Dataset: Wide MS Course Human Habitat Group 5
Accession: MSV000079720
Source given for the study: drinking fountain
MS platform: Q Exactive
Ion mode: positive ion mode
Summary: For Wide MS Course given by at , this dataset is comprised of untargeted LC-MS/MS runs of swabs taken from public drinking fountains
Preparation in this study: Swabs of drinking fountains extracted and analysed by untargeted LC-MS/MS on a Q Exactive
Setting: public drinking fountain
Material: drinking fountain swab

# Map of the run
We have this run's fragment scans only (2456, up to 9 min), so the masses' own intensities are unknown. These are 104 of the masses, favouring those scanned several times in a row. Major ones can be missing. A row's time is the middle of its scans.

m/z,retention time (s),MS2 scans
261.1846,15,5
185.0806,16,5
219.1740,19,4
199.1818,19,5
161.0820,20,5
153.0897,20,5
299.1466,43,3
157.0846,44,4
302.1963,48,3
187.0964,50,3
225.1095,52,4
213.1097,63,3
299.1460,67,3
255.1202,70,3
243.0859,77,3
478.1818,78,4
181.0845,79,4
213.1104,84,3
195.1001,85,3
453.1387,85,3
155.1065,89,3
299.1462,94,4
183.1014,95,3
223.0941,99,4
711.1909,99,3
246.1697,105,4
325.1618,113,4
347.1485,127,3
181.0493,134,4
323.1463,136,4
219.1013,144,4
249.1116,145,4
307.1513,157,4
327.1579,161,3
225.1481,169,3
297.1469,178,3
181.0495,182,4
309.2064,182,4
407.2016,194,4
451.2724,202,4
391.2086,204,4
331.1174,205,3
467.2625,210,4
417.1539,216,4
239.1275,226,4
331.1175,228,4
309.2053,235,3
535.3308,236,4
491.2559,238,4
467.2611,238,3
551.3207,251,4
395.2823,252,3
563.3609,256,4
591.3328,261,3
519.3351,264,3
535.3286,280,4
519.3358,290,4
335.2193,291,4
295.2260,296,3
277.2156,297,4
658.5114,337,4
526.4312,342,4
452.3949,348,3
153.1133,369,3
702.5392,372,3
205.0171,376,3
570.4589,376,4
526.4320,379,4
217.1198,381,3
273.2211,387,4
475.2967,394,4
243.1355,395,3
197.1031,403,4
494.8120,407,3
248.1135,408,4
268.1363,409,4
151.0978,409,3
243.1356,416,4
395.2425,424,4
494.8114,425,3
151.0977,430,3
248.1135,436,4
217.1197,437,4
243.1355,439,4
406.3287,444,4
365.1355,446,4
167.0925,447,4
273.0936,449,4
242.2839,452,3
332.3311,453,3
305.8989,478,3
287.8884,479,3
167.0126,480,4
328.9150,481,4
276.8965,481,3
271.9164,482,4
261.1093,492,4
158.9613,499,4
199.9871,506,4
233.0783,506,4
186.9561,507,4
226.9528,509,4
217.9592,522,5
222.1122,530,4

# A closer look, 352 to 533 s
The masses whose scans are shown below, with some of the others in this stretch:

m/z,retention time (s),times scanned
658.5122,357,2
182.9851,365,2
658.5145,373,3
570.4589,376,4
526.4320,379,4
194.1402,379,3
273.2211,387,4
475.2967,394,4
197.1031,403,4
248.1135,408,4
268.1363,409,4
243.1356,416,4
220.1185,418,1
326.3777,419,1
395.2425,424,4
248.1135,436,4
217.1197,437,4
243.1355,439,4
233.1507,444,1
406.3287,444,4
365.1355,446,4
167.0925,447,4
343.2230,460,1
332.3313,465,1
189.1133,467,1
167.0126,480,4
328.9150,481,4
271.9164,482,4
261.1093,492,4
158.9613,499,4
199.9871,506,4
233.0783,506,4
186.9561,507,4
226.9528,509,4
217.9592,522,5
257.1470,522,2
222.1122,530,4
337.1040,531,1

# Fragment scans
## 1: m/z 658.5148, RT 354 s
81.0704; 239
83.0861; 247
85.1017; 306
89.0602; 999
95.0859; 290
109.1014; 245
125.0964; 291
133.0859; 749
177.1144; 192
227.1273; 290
Small ions: 133.0859 C6H13O3+, 109.1014 C8H13+, 95.0859 C7H11+, 89.0602 C4H9O2+, 85.1017 C6H13+, 83.0861 C6H11+, 81.0704 C6H9+. No confident formula. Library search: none.

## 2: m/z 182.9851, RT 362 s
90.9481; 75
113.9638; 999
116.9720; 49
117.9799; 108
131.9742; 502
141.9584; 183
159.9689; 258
Reads as inorganic or metal-containing ion. Estimated probability 0.80.

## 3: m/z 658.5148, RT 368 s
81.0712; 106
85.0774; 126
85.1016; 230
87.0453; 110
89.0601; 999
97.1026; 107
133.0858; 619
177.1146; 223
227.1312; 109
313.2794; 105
Small ions: 133.0858 C6H13O3+, 89.0601 C4H9O2+, 85.1016 C6H13+. No confident formula. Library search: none.

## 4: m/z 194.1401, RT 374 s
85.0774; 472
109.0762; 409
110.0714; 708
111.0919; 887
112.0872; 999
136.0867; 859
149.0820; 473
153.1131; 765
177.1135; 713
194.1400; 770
The ion is C9H16N5+. Estimated probability 1.00.
Peak formulas, by exact mass:
  109.0762: C6H9N2+ loss of C3H7N3
  110.0714: C5H8N3+ loss of C4H8N2
  111.0919: C6H11N2+ loss of C3H5N3
  112.0872: C5H10N3+ loss of C4H6N2
  136.0867: C7H10N3+ loss of C2H6N2
  149.0820: C7H9N4+ loss of C2H7N
  153.1131: C7H13N4+ loss of C2H3N
  194.1400: C9H16N5+ (precursor)

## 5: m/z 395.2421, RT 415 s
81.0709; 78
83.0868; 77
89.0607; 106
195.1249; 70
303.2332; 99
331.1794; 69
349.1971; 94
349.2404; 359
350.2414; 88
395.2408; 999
Tentative composition C20H36NaO6+. This scan alone may not settle the call.

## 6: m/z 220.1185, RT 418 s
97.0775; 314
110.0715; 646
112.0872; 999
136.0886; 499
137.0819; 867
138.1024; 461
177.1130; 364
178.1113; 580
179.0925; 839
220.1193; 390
Tentative composition C10H14N5O+. Estimated probability 0.69.
Peak formulas, by exact mass:
  110.0715: C5H8N3+
  112.0872: C5H10N3+
  137.0819: C6H9N4+ loss of C4H5NO
  138.1024: C7H12N3+ loss of C3H2N2O
  179.0925: C8H11N4O+ loss of C2H3N
  220.1193: C10H14N5O+ (precursor)

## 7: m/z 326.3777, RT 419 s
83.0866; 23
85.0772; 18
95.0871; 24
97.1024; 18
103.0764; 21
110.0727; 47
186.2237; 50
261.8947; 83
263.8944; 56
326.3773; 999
Tentative composition C22H48N+.

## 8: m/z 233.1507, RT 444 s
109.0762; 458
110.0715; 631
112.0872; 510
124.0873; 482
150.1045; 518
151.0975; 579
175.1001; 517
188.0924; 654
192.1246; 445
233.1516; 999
The ion is C11H17N6+. Another ion of the same compound would help confirm this.

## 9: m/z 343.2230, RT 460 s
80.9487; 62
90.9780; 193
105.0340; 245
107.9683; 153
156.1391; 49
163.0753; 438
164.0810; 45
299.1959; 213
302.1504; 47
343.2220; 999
Tentative formulas, best first: C17H31N2O5+ 0.09. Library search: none.

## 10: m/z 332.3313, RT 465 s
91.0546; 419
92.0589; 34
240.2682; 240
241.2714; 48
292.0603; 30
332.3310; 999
Benzyl-dimethyl-tetradecylammonium, CCCCCCCCCCCCCC[N+](C)(C)Cc1ccccc1 or a close isomer (C23H42N, [M]+). Estimated probability 0.91. Class: Benzene and substituted derivatives.
Peak formulas, by exact mass:
  91.0546: C7H7+
  240.2682: C16H34N+ loss of C7H8
  332.3310: C23H42N+ (precursor)

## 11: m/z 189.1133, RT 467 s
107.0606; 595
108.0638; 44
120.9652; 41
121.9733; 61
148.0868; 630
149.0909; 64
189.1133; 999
The ion is C10H13N4+. Estimated probability 1.00.
Peak formulas, by exact mass:
  107.0606: C6H7N2+ loss of C4H6N2
  148.0868: C8H10N3+ loss of C2H3N
  189.1133: C10H13N4+ (precursor)

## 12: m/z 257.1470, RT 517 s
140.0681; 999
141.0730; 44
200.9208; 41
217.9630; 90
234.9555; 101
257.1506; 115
The ion is C10H22N2NaO4+. Estimated probability 0.96. Class: Carboxylic acids and derivatives.
Peak formulas, by exact mass:
  140.0681: C5H11NNaO2+

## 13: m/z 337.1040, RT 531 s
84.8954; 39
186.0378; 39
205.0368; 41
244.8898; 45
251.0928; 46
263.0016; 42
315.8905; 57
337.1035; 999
The ion is C18H18NaO5+. Another ion of the same compound would help confirm this.

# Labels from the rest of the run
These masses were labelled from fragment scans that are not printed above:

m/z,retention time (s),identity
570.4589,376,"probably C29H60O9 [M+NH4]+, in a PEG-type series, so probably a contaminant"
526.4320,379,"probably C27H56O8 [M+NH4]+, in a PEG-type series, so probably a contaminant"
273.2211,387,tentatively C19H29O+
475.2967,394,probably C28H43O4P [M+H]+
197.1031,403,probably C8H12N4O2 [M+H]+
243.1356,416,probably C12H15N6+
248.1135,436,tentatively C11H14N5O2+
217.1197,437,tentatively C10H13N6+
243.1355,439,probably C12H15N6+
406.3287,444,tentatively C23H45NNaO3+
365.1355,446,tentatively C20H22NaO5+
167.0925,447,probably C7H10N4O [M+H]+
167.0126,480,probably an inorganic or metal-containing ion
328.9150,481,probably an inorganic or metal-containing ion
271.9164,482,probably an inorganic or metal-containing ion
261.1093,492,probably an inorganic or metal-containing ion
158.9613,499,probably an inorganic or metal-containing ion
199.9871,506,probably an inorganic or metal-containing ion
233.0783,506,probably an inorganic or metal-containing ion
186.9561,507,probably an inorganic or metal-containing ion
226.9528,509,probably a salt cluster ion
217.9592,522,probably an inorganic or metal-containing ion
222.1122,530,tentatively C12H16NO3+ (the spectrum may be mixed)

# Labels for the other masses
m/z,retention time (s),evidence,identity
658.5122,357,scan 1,unlabelled
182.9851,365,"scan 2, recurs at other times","probably an inorganic or metal-containing ion (perhaps background, or a peak's tail)"
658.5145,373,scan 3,unlabelled
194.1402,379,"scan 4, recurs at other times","C9H16N5+ (perhaps background, or a peak's tail)"
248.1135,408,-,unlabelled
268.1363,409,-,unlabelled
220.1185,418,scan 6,tentatively C10H14N5O+
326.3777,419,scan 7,tentatively C22H48N+
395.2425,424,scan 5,tentatively C20H36NaO6+
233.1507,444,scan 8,probably C11H17N6+
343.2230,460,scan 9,unlabelled
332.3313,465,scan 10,"Benzyl-dimethyl-tetradecylammonium or an isomer, C23H42N [M]+, usually a lab contaminant"
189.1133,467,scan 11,C10H13N4+
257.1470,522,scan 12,C10H22N2NaO4+
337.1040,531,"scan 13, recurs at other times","probably C18H18NaO5+ (perhaps background, or a peak's tail)"